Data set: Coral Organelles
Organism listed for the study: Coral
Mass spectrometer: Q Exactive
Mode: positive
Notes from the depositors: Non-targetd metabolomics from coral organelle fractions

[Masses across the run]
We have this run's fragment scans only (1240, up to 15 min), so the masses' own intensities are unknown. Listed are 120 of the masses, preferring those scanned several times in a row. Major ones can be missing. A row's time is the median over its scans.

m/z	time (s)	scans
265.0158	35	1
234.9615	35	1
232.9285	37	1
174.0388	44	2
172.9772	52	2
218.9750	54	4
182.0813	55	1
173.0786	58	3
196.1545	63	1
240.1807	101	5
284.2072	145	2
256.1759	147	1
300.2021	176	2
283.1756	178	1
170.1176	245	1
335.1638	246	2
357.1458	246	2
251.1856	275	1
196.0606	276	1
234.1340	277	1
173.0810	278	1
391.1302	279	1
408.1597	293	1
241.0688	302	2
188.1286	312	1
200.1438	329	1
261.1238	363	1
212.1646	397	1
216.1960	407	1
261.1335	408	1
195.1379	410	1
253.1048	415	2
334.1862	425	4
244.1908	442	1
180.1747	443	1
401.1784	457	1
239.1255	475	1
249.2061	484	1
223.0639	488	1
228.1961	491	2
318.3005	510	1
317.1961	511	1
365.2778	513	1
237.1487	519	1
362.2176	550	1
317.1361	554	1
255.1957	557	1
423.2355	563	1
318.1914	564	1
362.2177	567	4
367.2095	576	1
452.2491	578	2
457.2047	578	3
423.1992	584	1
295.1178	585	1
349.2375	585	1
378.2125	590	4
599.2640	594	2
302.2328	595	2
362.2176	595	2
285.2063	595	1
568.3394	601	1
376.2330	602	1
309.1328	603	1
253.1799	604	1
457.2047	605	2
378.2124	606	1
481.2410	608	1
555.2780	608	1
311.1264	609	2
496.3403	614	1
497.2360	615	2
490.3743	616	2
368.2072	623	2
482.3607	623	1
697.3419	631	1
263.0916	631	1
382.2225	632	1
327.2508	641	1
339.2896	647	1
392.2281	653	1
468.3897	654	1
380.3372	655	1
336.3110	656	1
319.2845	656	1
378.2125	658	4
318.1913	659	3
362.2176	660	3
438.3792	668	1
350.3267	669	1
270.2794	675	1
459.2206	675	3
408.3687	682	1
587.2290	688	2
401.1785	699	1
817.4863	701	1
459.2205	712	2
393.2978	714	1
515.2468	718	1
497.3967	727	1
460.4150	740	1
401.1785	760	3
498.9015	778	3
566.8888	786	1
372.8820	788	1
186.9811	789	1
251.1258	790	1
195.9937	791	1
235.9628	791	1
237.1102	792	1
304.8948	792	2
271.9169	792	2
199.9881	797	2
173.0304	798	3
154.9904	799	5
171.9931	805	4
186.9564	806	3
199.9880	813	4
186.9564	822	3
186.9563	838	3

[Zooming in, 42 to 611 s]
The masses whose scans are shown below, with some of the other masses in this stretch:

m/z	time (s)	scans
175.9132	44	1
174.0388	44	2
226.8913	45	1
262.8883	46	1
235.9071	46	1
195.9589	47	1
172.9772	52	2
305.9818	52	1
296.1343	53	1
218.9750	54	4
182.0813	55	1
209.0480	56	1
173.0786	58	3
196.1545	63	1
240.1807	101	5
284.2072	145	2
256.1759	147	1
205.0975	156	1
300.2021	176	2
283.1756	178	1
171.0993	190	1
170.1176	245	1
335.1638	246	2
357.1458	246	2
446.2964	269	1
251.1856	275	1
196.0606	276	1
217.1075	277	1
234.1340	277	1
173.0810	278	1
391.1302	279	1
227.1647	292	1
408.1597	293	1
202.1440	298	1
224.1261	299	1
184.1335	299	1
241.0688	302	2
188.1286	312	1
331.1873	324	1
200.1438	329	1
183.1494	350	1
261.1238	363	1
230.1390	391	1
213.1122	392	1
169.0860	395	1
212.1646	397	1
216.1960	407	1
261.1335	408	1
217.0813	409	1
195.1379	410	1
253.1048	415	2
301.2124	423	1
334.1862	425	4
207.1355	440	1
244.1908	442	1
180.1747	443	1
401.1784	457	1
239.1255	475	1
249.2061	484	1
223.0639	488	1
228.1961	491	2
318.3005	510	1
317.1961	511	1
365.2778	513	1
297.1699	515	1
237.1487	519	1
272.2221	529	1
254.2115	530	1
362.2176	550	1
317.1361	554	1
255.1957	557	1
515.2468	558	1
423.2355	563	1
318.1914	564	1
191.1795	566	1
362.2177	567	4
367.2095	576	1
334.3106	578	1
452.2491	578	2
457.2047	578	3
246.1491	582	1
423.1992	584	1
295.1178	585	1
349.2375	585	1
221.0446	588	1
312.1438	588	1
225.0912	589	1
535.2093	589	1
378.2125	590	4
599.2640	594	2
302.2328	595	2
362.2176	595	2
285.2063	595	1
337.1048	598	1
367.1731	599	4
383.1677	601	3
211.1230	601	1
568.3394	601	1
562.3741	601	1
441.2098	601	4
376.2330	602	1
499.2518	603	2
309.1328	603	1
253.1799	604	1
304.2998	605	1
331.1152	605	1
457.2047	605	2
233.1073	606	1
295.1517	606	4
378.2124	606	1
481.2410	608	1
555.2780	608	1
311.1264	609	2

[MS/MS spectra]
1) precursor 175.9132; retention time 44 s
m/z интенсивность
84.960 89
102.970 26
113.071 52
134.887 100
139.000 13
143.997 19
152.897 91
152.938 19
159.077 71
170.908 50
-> Reads as inorganic or metal-containing ion. Estimated probability 0.80.

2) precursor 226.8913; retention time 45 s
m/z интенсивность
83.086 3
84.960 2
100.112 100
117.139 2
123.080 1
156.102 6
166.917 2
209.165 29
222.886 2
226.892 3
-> Unassigned.

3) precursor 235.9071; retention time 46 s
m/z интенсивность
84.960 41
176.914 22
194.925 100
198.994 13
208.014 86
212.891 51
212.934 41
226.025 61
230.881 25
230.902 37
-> Reads as inorganic or metal-containing ion. Estimated probability 0.65.

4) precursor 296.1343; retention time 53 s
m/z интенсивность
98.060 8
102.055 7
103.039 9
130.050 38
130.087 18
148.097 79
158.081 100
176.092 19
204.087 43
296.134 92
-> Ion formula probably C11H22NO8+. Estimated probability 0.58.
Annotated peaks:
  98.060 C5H8NO+ loss of C6H14O7
  102.055 C4H8NO2+ loss of C7H14O6
  103.039 C4H7O3+ loss of C7H15NO5
  130.050 C5H8NO3+ loss of C6H14O5
  130.087 C6H12NO2+ loss of C5H10O6
  148.097 C6H14NO3+ loss of C5H8O5
  158.081 C7H12NO3+ loss of C4H10O5
  176.092 C7H14NO4+ loss of C4H8O4
  204.087 C8H14NO5+ loss of C3H8O3
  296.134 C11H22NO8+ (precursor)

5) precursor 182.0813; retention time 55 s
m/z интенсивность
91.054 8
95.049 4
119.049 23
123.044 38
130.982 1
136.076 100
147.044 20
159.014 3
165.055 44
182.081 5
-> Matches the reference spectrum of Tyrosine. Formula C9H11NO3, ion [M+H]+, structure NC(Cc1ccc(O)cc1)C(=O)O.
Annotated peaks:
  91.054 C7H7+ loss of C2H5NO3
  95.049 C6H7O+ loss of C3H5NO2
  119.049 C8H7O+ loss of CH5NO2
  136.076 C8H10NO+ loss of CH2O2
  147.044 C9H7O2+ loss of H2O + NH3
  165.055 C9H9O3+ loss of NH3
  182.081 C9H12NO3+ (precursor)

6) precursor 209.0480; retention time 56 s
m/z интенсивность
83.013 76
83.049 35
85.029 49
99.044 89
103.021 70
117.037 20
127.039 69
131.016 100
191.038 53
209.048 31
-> Composition C7H13O5S+; not identified further. Estimated probability 1.00.
Annotated peaks:
  83.013 C4H3O2+
  83.049 C5H7O+ loss of C2H6O4S
  85.029 C4H5O2+ loss of C3H8O3S
  99.044 C5H7O2+ loss of C2H6O3S
  103.021 C4H7OS+ loss of C3H6O4
  117.037 C5H9OS+ loss of C2H4O4
  127.039 C6H7O3+
  131.016 C5H7O2S+ loss of C2H6O3
  191.038 C7H11O4S+ loss of H2O
  209.048 C7H13O5S+ (precursor)

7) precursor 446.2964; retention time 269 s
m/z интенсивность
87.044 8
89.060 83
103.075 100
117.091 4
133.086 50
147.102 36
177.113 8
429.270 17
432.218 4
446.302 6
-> C19H44NO10+; most likely C19H40O10 as [M+NH4]+. No structure assigned. Estimated probability 0.98. Class: Organooxygen compounds.
Annotated peaks:
  87.044 C4H7O2+
  89.060 C4H9O2+
  103.075 C5H11O2+
  117.091 C6H13O2+
  133.086 C6H13O3+
  147.102 C7H15O3+
  177.113 C8H17O4+
  429.270 C19H41O10+ loss of NH3
  446.302 C19H44NO10+ (precursor)
Structure candidates for C19H40O10 [M+NH4]+, most likely first:
  nonaethylene glycol monomethyl ether, COCCOCCOCCOCCOCCOCCOCCOCCOCCO: 0.50
  none of these: 0.50

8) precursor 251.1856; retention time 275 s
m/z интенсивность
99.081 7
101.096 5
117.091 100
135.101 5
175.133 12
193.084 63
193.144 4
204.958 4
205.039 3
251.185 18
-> C12H27O5+; most likely C12H26O5 as [M+H]+. No structure assigned. Estimated probability 0.99.
Annotated peaks:
  99.081 C6H11O+
  101.096 C6H13O+ loss of C6H14O4
  117.091 C6H13O2+ loss of C6H14O3
  135.101 C6H15O3+ loss of C6H12O2
  175.133 C9H19O3+ loss of C3H8O2
  193.144 C9H21O4+ loss of C3H6O
  251.185 C12H27O5+ (precursor)
Structure candidates for C12H26O5 [M+H]+, most likely first:
  Tetrapropylene glycol, CC(O)COC(C)COC(C)COC(C)CO: 0.45
  CC(O)COC(C)COCC(C)OCC(C)O: 0.08
  CC(O)COCC(C)OC(C)COCC(C)O: 0.07
  1-[2-[2-(2-hydroxypropoxy)propoxy]propoxy]propan-2-ol, CC(O)COCC(C)OCC(C)OCC(C)O: 0.05
  CC(CO)OC(C)COCC(C)OC(C)CO (in silico): 0.03
  none of these: 0.32

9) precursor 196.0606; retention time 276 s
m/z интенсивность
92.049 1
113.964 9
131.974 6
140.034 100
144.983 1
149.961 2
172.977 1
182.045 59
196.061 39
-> C9H10NO4+; most likely C9H9NO4 as [M+H]+. No structure assigned. Estimated probability 0.98.
Annotated peaks:
  140.034 C6H6NO3+ loss of C3H4O
  182.045 C8H8NO4+ loss of CH2
  196.061 C9H10NO4+ (precursor)
Structure candidates for C9H9NO4 [M+H]+, most likely first:
  COC(=O)c1cccc(C(=O)OC)n1: 0.37
  none of these: 0.63

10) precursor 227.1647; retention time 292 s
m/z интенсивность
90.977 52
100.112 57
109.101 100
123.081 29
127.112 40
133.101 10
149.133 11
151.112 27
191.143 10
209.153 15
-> C13H23O3+; most likely C13H22O3 as [M+H]+. No structure assigned. Estimated probability 0.95.
Annotated peaks:
  109.101 C8H13+ loss of C5H10O3
  127.112 C8H15O+ loss of C5H8O2
  133.101 C10H13+
  149.133 C11H17+ loss of C2H6O3
  151.112 C10H15O+ loss of C3H8O2
  191.143 C13H19O+ loss of 2 H2O
  209.153 C13H21O2+ loss of H2O

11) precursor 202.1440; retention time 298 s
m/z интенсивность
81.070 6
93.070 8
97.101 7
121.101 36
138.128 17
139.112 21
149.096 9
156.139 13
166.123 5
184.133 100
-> [M+H]+ of C10H19NO3; best candidate, uncertain: 10-amino-10-oxodecanoic acid, NC(=O)CCCCCCCCC(=O)O. Estimated probability 0.62.
Annotated peaks:
  81.070 C6H9+ loss of C4H11NO3
  93.070 C7H9+
  97.101 C7H13+ loss of C3H7NO3
  121.101 C9H13+
  138.128 C9H16N+ loss of CH2O2 + H2O
  139.112 C9H15O+ loss of CH5NO2
  149.096 C10H13O+ loss of 2 H2O + NH3
  156.139 C9H18NO+ loss of CH2O2
  166.123 C10H16NO+ loss of 2 H2O
  184.133 C10H18NO2+ loss of H2O
Structure candidates for C10H19NO3 [M+H]+, most likely first:
  10-amino-10-oxodecanoic acid, NC(=O)CCCCCCCCC(=O)O: 0.62
  8-amino-3,6-dimethyl-8-oxooctanoic acid, CC(CCC(C)CC(=O)O)CC(N)=O: 0.08
  none of these: 0.30

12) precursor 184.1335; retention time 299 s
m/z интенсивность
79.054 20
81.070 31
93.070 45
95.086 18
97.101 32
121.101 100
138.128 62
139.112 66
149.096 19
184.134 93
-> Elutes with scan 11, and together they fit one molecule, C10H19NO3, as [M+H]+ there and [M+H-H2O]+ here. The ion is then C10H18NO2+.
Annotated peaks:
  79.054 C6H7+ loss of C4H11NO2
  81.070 C6H9+ loss of C4H9NO2
  93.070 C7H9+ loss of C3H9NO2
  95.086 C7H11+ loss of C3H7NO2
  97.101 C7H13+ loss of C3H5NO2
  121.101 C9H13+ loss of CH5NO2
  138.128 C9H16N+ loss of CH2O2
  139.112 C9H15O+ loss of CH3NO
  149.096 C10H13O+ loss of H2O + NH3
  184.134 C10H18NO2+ (precursor)

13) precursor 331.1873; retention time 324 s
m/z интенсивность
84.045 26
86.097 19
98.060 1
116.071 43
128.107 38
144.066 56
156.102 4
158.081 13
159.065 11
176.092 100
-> C15H27N2O6+; most likely C15H26N2O6 as [M+H]+. No structure assigned. Estimated probability 0.99.
Annotated peaks:
  84.045 C4H6NO+
  86.097 C5H12N+
  116.071 C5H10NO2+
  128.107 C7H14NO+
  144.066 C6H10NO3+ loss of C9H17NO3
  158.081 C7H12NO3+ loss of C8H15NO3
  159.065 C7H11O4+ loss of C8H16N2O2
  176.092 C7H14NO4+ loss of C8H13NO2
Structure candidates for C15H26N2O6 [M+H]+, most likely first:
  COC(=O)CCC(NC(=O)C(CC(C)C)NC(C)=O)C(=O)OC: 0.50
  none of these: 0.50

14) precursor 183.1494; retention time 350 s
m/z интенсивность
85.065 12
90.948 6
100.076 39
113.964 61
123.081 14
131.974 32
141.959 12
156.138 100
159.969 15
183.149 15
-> C10H19N2O+; most likely C10H18N2O as [M+H]+. No structure assigned. Estimated probability 0.92.
Annotated peaks:
  85.065 C5H9O+ loss of C5H10N2
  100.076 C5H10NO+ loss of C5H9N
  156.138 C9H18NO+ loss of HCN
  183.149 C10H19N2O+ (precursor)

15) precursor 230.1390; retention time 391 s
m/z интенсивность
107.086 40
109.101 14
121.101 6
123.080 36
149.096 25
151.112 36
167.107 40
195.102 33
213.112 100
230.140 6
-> Composition C11H20NO4+; not identified further. Estimated probability 1.00.
Annotated peaks:
  107.086 C8H11+ loss of C3H9NO4
  109.101 C8H13+ loss of C3H7NO4
  121.101 C9H13+ loss of C2H7NO4
  149.096 C10H13O+
  151.112 C10H15O+ loss of CH5NO3
  167.107 C10H15O2+ loss of CH5NO2
  195.102 C11H15O3+ loss of H2O + NH3
  213.112 C11H17O4+ loss of NH3
  230.140 C11H20NO4+ (precursor)

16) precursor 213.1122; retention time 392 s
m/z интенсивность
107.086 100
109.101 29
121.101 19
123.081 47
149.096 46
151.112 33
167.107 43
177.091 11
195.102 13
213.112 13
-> Composition C11H17O4+; not identified further. Estimated probability 1.00.
Annotated peaks:
  107.086 C8H11+ loss of C3H6O4
  109.101 C8H13+ loss of C3H4O4
  121.101 C9H13+ loss of C2H4O4
  149.096 C10H13O+ loss of CH2O2 + H2O
  151.112 C10H15O+ loss of CH2O3
  167.107 C10H15O2+ loss of CH2O2
  177.091 C11H13O2+ loss of 2 H2O
  195.102 C11H15O3+ loss of H2O
  213.112 C11H17O4+ (precursor)

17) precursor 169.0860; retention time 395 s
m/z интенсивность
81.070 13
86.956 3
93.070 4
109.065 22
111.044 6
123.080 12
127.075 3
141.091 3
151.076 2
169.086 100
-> C9H13O3+; most likely C9H12O3 as [M+H]+. No structure assigned. Estimated probability 0.81.
Annotated peaks:
  81.070 C6H9+ loss of C3H4O3
  93.070 C7H9+ loss of C2H4O3
  109.065 C7H9O+ loss of C2H4O2
  111.044 C6H7O2+ loss of C3H6O
  127.075 C7H11O2+ loss of C2H2O
  141.091 C8H13O2+ loss of CO
  151.076 C9H11O2+ loss of H2O
  169.086 C9H13O3+ (precursor)
Structure candidates for C9H12O3 [M+H]+, most likely first:
  3-methyl-2-(3-oxobutyl)-2H-furan-5-one, CC(=O)CCC1OC(=O)C=C1C: 0.21
  3,5-dimethyl-5-(2-oxopropyl)furan-2-one, CC(=O)CC1(C)C=C(C)C(=O)O1: 0.14
  CC(=O)CCC1=C(C)COC1=O (in silico): 0.05
  none of these: 0.60

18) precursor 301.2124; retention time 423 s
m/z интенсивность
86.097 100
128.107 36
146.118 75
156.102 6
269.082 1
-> C15H29N2O4+; most likely C15H28N2O4 as [M+H]+. No structure assigned. Estimated probability 0.99.
Annotated peaks:
  86.097 C5H12N+
  128.107 C7H14NO+ loss of C8H15NO3
  146.118 C7H16NO2+ loss of C8H13NO2
  156.102 C8H14NO2+ loss of C7H15NO2

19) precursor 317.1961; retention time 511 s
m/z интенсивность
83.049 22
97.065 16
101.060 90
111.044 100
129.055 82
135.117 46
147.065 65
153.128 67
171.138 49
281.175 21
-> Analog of 3-hydroxydecanoyl glutamic acid (CCCCCCCC(O)CC(=O)NC(CCC(=O)O)C(=O)O); mass difference -0.9952, +CH -N. Likely C16H28O6, observed as [M+H]+. The scaffold is a hypothesis.
Annotated peaks:
  83.049 C5H7O+
  97.065 C6H9O+
  101.060 C5H9O2+
  129.055 C6H9O3+ loss of C10H20O3
  135.117 C10H15+ loss of C6H14O6
  147.065 C6H11O4+ loss of C10H18O2
  153.128 C10H17O+ loss of C6H12O5
  281.175 C16H25O4+ loss of 2 H2O

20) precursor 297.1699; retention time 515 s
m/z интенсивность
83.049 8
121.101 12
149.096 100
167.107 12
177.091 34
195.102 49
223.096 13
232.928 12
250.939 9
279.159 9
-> C16H25O5+; most likely C16H24O5 as [M+H]+. No structure assigned. Estimated probability 0.84.
Annotated peaks:
  83.049 C5H7O+
  121.101 C9H13+ loss of C7H12O5
  149.096 C10H13O+ loss of C6H12O4
  167.107 C10H15O2+ loss of C6H10O3
  177.091 C11H13O2+ loss of C5H12O3
  195.102 C11H15O3+ loss of C5H10O2
  223.096 C12H15O4+ loss of C4H10O
  279.159 C16H23O4+ loss of H2O

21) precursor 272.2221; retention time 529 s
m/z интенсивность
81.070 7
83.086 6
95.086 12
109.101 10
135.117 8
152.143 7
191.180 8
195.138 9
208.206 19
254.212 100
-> C15H30NO3+; most likely C15H29NO3 as [M+H]+. No structure assigned. Estimated probability 0.98.
Annotated peaks:
  81.070 C6H9+ loss of C9H21NO3
  83.086 C6H11+ loss of C9H19NO3
  95.086 C7H11+ loss of C8H19NO3
  109.101 C8H13+ loss of C7H17NO3
  135.117 C10H15+
  152.143 C10H18N+ loss of C5H12O3
  191.180 C14H23+
  195.138 C12H19O2+
  208.206 C14H26N+ loss of CH2O2 + H2O
  254.212 C15H28NO2+ loss of H2O
Structure candidates for C15H29NO3 [M+H]+, most likely first:
  15-amino-15-oxopentadecanoic acid, NC(=O)CCCCCCCCCCCCCC(=O)O (in silico): 0.16
  none of these: 0.84

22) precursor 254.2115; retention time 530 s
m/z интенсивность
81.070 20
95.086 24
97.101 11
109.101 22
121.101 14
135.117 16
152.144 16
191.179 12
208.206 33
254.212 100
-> Appears at about the same time as scan 21, and together they fit one molecule, C15H29NO3, as [M+H]+ there and [M+H-H2O]+ here. So this ion is probably C15H28NO2+.
Annotated peaks:
  81.070 C6H9+ loss of C9H19NO2
  95.086 C7H11+ loss of C8H17NO2
  97.101 C7H13+ loss of C8H15NO2
  109.101 C8H13+ loss of C7H15NO2
  121.101 C9H13+ loss of C6H15NO2
  135.117 C10H15+ loss of C5H13NO2
  152.144 C10H18N+ loss of C5H10O2
  191.179 C14H23+ loss of CH5NO2
  208.206 C14H26N+ loss of CH2O2
  254.212 C15H28NO2+ (precursor)

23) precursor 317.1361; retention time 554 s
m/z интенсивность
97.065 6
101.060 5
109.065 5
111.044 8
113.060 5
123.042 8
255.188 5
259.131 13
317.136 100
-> Ion formula probably C16H22NaO5+. Another ion of the same compound would help confirm this. Estimated probability 0.55.
Annotated peaks:
  97.065 C6H9O+
  101.060 C5H9O2+
  109.065 C7H9O+
  111.044 C6H7O2+
  113.060 C6H9O2+
  259.131 C14H20NaO3+ loss of C2H2O2
  317.136 C16H22NaO5+ (precursor)

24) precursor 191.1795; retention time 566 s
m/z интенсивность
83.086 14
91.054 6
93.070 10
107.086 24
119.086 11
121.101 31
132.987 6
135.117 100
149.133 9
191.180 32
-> Composition C14H23+; not identified further. Estimated probability 1.00.
Annotated peaks:
  83.086 C6H11+ loss of C8H12
  91.054 C7H7+ loss of C7H16
  93.070 C7H9+ loss of C7H14
  107.086 C8H11+ loss of C6H12
  119.086 C9H11+ loss of C5H12
  121.101 C9H13+ loss of C5H10
  135.117 C10H15+ loss of C4H8
  149.133 C11H17+ loss of C3H6
  191.180 C14H23+ (precursor)

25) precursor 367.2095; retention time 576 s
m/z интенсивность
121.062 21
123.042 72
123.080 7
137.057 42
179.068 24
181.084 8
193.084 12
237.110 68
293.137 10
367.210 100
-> C18H32NaO6+; most likely C18H32O6 as [M+Na]+. No structure assigned. Estimated probability 0.95.
Annotated peaks:
  121.062 C6H10NaO+
  137.057 C6H10NaO2+
  179.068 C8H12NaO3+ loss of C10H20O3
  181.084 C8H14NaO3+ loss of C10H18O3
  193.084 C9H14NaO3+ loss of C9H18O3
  237.110 C11H18NaO4+ loss of C7H14O2
  293.137 C14H22NaO5+ loss of C4H10O
  367.210 C18H32NaO6+ (precursor)

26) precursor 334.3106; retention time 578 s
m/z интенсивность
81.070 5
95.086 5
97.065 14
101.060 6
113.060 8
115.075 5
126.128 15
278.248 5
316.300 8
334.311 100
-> Composition C22H40NO+; not identified further. Estimated probability 0.95.
Annotated peaks:
  81.070 C6H9+
  95.086 C7H11+
  97.065 C6H9O+
  126.128 C8H16N+
  278.248 C18H32NO+ loss of C4H8
  316.300 C22H38N+ loss of H2O
  334.311 C22H40NO+ (precursor)

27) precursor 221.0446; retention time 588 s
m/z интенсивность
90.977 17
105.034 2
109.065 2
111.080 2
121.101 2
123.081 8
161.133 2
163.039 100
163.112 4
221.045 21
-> Ion formula probably C11H9O5+. Estimated probability 0.66.
Annotated peaks:
  163.039 C9H7O3+ loss of C2H2O2
  221.045 C11H9O5+ (precursor)

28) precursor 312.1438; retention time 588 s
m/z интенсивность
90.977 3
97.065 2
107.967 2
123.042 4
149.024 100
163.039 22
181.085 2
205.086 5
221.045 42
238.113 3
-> C15H22NO6+; most likely C15H18O6 as [M+NH4]+. No structure assigned. Estimated probability 0.87.
Annotated peaks:
  149.024 C8H5O3+ loss of C7H17NO3
  163.039 C9H7O3+ loss of C6H15NO3
  205.086 C12H13O3+ loss of C3H9NO3

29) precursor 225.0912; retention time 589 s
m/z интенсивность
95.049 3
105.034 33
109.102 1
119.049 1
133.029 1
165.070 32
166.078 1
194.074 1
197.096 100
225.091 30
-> Composition C15H13O2+; not identified further. Estimated probability 1.00.
Annotated peaks:
  105.034 C7H5O+ loss of C8H8O
  165.070 C13H9+ loss of C2H4O2
  197.096 C14H13O+ loss of CO
  225.091 C15H13O2+ (precursor)

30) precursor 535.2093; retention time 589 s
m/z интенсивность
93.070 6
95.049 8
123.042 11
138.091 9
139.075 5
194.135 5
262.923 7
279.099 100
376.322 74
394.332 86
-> Fragments with one fitting formula: 138.091 C8H12NO+, 95.049 C6H7O+, 93.070 C7H9+.

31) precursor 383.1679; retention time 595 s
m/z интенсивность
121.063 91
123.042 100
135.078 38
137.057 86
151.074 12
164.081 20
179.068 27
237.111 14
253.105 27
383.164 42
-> C17H28NaO8+; most likely C17H28O8 as [M+Na]+. No structure assigned. Estimated probability 0.82.
Annotated peaks:
  121.063 C6H10NaO+
  135.078 C7H12NaO+
  137.057 C6H10NaO2+
  151.074 C7H12NaO2+
  179.068 C8H12NaO3+
  237.111 C11H18NaO4+ loss of C6H10O4
  253.105 C11H18NaO5+ loss of C6H10O3
  383.164 C17H28NaO8+ (precursor)

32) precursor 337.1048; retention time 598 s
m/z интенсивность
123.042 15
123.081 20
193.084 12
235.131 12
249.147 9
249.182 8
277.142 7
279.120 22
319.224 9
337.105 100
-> Ion formula probably C18H18NaO5+. The call may need more than this one scan.

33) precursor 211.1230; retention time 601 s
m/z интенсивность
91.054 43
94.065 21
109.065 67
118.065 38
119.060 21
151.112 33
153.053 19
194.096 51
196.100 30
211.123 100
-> C14H15N2+; most likely C14H14N2 as [M+H]+. No structure assigned.

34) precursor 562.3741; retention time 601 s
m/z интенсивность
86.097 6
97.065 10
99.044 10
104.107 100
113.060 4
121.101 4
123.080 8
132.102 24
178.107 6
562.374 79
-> [M+H]+ of C32H51NO7; probably LDGCC 22:6, CCC=CCC=CCC=CCC=CCC=CCC=CCCC(=O)OCC(O)COC(OCC[N+](C)(C)C)C(=O)[O-] or a near isomer. Estimated probability 0.72.
Annotated peaks:
  86.097 C5H12N+
  97.065 C6H9O+
  99.044 C5H7O2+
  104.107 C5H14NO+
  113.060 C6H9O2+
  121.101 C9H13+
  132.102 C6H14NO2+
  178.107 C7H16NO4+
  562.374 C32H52NO7+ (precursor)
Structure candidates for C32H51NO7 [M+H]+, most likely first:
  LDGCC 22:6, CCC=CCC=CCC=CCC=CCC=CCC=CCCC(=O)OCC(O)COC(OCC[N+](C)(C)C)C(=O)[O-]: 0.48
  none of these: 0.52

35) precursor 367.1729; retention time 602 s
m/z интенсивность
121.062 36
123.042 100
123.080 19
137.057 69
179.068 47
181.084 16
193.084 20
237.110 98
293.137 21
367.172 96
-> C17H28NaO7+; most likely C17H28O7 as [M+Na]+. No structure assigned. Estimated probability 0.84.
Annotated peaks:
  121.062 C6H10NaO+
  137.057 C6H10NaO2+
  179.068 C8H12NaO3+ loss of C9H16O4
  181.084 C8H14NaO3+ loss of C9H14O4
  193.084 C9H14NaO3+ loss of C8H14O4
  237.110 C11H18NaO4+ loss of C6H10O3
  293.137 C14H22NaO5+ loss of C3H6O2
  367.172 C17H28NaO7+ (precursor)

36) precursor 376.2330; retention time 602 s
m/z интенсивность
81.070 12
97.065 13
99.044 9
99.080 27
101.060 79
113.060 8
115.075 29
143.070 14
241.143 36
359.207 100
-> C18H34NO7+; most likely C18H30O7 as [M+NH4]+. No structure assigned. Estimated probability 0.99.
Annotated peaks:
  81.070 C6H9+
  97.065 C6H9O+
  99.044 C5H7O2+
  99.080 C6H11O+
  101.060 C5H9O2+
  113.060 C6H9O2+
  115.075 C6H11O2+
  143.070 C7H11O3+
  241.143 C13H21O4+ loss of C5H13NO3
  359.207 C18H31O7+ loss of NH3

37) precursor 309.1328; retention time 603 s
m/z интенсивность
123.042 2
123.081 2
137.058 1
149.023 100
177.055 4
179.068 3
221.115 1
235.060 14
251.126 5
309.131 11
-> Ion formula probably C16H21O6+. Another ion of the same compound would help confirm this. Estimated probability 0.69.
Annotated peaks:
  149.023 C8H5O3+ loss of C8H16O3
  235.060 C12H11O5+ loss of C4H10O
  309.131 C16H21O6+ (precursor)

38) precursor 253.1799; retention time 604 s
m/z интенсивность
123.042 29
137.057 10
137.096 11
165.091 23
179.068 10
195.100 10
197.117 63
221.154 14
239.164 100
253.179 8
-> Composition C15H25O3+; not identified further. Estimated probability 1.00.
Annotated peaks:
  137.096 C9H13O+ loss of C6H12O2
  165.091 C10H13O2+ loss of C5H12O
  197.117 C11H17O3+ loss of C4H8
  221.154 C14H21O2+ loss of CH4O
  239.164 C14H23O3+ loss of CH2
  253.179 C15H25O3+ (precursor)

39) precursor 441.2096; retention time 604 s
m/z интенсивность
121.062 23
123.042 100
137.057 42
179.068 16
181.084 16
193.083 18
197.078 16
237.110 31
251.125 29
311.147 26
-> C20H34NaO9+; most likely C20H34O9 as [M+Na]+. No structure assigned. Estimated probability 0.86.
Annotated peaks:
  121.062 C6H10NaO+
  137.057 C6H10NaO2+
  179.068 C8H12NaO3+
  181.084 C8H14NaO3+
  193.083 C9H14NaO3+
  197.078 C8H14NaO4+
  237.110 C11H18NaO4+
  251.125 C12H20NaO4+ loss of C8H14O5
  311.147 C14H24NaO6+ loss of C6H10O3

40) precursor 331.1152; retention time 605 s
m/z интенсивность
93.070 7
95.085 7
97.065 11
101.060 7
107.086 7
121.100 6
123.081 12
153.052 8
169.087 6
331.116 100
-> C16H20NaO6+; most likely C16H20O6 as [M+Na]+. No structure assigned. Estimated probability 0.70.
Annotated peaks:
  93.070 C7H9+
  95.085 C7H11+
  97.065 C6H9O+
  101.060 C5H9O2+
  107.086 C8H11+
  121.100 C9H13+
  153.052 C6H10NaO3+ loss of C10H10O3
  169.087 C9H13O3+ loss of C7H7NaO3
  331.116 C16H20NaO6+ (precursor)

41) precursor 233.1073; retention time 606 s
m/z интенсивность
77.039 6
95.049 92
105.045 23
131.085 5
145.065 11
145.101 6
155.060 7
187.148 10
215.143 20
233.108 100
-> C16H13N2+; most likely C16H12N2 as [M+H]+. No structure assigned.

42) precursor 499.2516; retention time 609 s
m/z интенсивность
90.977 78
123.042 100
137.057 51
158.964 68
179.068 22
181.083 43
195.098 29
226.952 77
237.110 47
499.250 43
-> Ion formula probably C23H40NaO10+. Estimated probability 0.75.
Annotated peaks:
  137.057 C6H10NaO2+
  179.068 C8H12NaO3+
  181.083 C8H14NaO3+
  195.098 C9H16NaO3+
  237.110 C11H18NaO4+
  499.250 C23H40NaO10+ (precursor)

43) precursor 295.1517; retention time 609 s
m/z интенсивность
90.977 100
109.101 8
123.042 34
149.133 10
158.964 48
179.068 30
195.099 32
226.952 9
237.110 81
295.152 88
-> Ion formula probably C14H24NaO5+. Estimated probability 0.58.
Annotated peaks:
  109.101 C8H13+ loss of C6H11NaO5
  149.133 C11H17+ loss of C3H7NaO5
  179.068 C8H12NaO3+ loss of C6H12O2
  195.099 C9H16NaO3+ loss of C5H8O2
  237.110 C11H18NaO4+ loss of C3H6O
  295.152 C14H24NaO5+ (precursor)

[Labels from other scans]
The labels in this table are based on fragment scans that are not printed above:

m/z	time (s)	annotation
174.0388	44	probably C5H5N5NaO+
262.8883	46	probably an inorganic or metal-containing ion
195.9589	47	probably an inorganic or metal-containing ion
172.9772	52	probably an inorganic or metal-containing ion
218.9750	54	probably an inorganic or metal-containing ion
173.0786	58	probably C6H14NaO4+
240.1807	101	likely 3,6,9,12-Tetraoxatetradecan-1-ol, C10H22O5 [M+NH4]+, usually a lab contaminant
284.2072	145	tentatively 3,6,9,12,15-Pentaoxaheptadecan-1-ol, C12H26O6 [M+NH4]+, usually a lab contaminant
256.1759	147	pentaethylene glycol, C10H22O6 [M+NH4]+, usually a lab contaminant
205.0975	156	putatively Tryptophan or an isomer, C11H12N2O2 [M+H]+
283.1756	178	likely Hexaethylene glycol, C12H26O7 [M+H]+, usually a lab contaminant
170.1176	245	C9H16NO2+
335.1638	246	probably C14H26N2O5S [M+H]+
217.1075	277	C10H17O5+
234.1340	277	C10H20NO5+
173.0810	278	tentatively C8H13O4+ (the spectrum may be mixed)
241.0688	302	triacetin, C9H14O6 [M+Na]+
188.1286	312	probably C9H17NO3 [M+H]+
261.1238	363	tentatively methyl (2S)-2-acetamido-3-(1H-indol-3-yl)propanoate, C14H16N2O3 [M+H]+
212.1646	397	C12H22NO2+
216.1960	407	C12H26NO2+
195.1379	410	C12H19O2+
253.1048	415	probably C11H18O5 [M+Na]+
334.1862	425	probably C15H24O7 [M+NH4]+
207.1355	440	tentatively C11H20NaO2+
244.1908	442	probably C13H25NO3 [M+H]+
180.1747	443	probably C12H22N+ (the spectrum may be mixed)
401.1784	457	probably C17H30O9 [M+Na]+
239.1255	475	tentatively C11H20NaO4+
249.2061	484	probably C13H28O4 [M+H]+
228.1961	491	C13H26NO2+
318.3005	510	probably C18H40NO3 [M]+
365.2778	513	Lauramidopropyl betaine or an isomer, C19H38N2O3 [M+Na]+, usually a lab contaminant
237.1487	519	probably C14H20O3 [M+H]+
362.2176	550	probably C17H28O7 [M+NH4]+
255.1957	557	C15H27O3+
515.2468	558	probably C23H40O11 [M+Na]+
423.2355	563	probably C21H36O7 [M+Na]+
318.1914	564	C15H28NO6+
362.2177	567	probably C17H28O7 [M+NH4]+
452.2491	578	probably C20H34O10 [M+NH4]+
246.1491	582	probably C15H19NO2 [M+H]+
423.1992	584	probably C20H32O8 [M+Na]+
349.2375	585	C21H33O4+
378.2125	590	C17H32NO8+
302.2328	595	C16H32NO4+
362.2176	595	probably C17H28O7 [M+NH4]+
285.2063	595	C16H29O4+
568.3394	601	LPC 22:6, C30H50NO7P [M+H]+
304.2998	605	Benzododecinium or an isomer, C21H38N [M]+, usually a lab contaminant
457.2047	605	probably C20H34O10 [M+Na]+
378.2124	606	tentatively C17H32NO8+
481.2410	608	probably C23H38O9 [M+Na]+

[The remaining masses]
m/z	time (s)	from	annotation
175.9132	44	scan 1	probably an inorganic or metal-containing ion
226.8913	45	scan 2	unknown
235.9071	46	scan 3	probably an inorganic or metal-containing ion
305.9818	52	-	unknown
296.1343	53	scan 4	tentatively C11H22NO8+
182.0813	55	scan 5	putatively Tyrosine, C9H11NO3 [M+H]+
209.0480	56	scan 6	C7H13O5S+
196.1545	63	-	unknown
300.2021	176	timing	probably [M+NH4]+ of the molecule that gives 283.1756 (likely Hexaethylene glycol), usually a lab contaminant
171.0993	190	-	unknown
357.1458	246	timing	probably [M+Na]+ of the molecule that gives 335.1638 (C14H26N2O5S)
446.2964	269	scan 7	probably C19H40O10 [M+NH4]+
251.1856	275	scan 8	probably C12H26O5 [M+H]+
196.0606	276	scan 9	probably C9H9NO4 [M+H]+
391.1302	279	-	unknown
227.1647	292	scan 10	probably C13H22O3 [M+H]+
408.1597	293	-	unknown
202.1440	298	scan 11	tentatively 10-amino-10-oxodecanoic acid, C10H19NO3 [M+H]+
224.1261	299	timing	probably [M+Na]+ of the molecule that gives 202.1440 (tentatively 10-amino-10-oxodecanoic acid)
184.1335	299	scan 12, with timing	probably [M+H-H2O]+ of the molecule that gives 202.1440 (tentatively 10-amino-10-oxodecanoic acid)
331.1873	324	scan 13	probably C15H26N2O6 [M+H]+
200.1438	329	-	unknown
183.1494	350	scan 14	probably C10H18N2O [M+H]+
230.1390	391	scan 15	C11H20NO4+
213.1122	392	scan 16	C11H17O4+
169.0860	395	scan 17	probably C9H12O3 [M+H]+
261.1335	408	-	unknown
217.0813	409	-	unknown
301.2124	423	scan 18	probably C15H28N2O4 [M+H]+
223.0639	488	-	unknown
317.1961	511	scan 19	probably C16H28O6 [M+H]+
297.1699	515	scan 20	probably C16H24O5 [M+H]+
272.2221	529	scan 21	probably C15H29NO3 [M+H]+
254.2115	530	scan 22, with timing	probably [M+H-H2O]+ of the molecule that gives 272.2221 (C15H29NO3)
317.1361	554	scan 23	tentatively C16H22NaO5+
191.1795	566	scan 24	C14H23+
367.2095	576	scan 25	probably C18H32O6 [M+Na]+
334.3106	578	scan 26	C22H40NO+
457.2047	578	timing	probably [M+Na]+ of the molecule that gives 452.2491 (C20H34O10)
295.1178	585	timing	probably [M+H]+ of the molecule that gives 312.1438 (C15H18O6)
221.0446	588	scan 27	tentatively C11H9O5+
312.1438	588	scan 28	probably C15H18O6 [M+NH4]+
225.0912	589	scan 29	C15H13O2+
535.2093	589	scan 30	unknown
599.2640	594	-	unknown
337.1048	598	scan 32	tentatively C18H18NaO5+
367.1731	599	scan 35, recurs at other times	probably C17H28O7 [M+Na]+ (perhaps background, or a peak's tail)
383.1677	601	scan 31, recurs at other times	probably C17H28O8 [M+Na]+ (perhaps background, or a peak's tail)
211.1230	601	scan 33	probably C14H14N2 [M+H]+
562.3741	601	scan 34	likely LDGCC 22:6 or an isomer, C32H51NO7 [M+H]+
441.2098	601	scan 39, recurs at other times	probably C20H34O9 [M+Na]+ (perhaps background, or a peak's tail)
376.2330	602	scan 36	probably C18H30O7 [M+NH4]+
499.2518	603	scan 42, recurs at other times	tentatively C23H40NaO10+ (perhaps background, or a peak's tail)
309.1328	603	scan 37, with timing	probably [M+H]+ of the molecule that gives 331.1152 (C16H20O6)
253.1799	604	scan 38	C15H25O3+
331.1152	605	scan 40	probably C16H20O6 [M+Na]+
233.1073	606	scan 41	probably C16H12N2 [M+H]+
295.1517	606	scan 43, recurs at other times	tentatively C14H24NaO5+ (perhaps background, or a peak's tail)
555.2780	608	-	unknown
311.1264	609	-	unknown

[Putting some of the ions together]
- At 178 s, 2 masses probably come from one molecule, likely Hexaethylene glycol (C12H26O7), usually a lab contaminant: 283.1756 [M+H]+ and 300.2021 [M+NH4]+.
- At 246 s, 2 masses probably come from one molecule, C14H26N2O5S: 335.1638 [M+H]+ and 357.1458 [M+Na]+.
- At 298 s, 3 masses probably come from one molecule, tentatively 10-amino-10-oxodecanoic acid (C10H19NO3): 202.1440 [M+H]+, 224.1261 [M+Na]+ and 184.1335 [M+H-H2O]+.
- At 529 s, 2 masses probably come from one molecule, C15H29NO3: 272.2221 [M+H]+ and 254.2115 [M+H-H2O]+.
- At 578 s, 2 masses probably come from one molecule, C20H34O10: 452.2491 [M+NH4]+ and 457.2047 [M+Na]+.
- At 588 s, 2 masses probably come from one molecule, C15H18O6: 312.1438 [M+NH4]+ and 295.1178 [M+H]+.
- At 605 s, 2 masses probably come from one molecule, C16H20O6: 331.1152 [M+Na]+ and 309.1328 [M+H]+.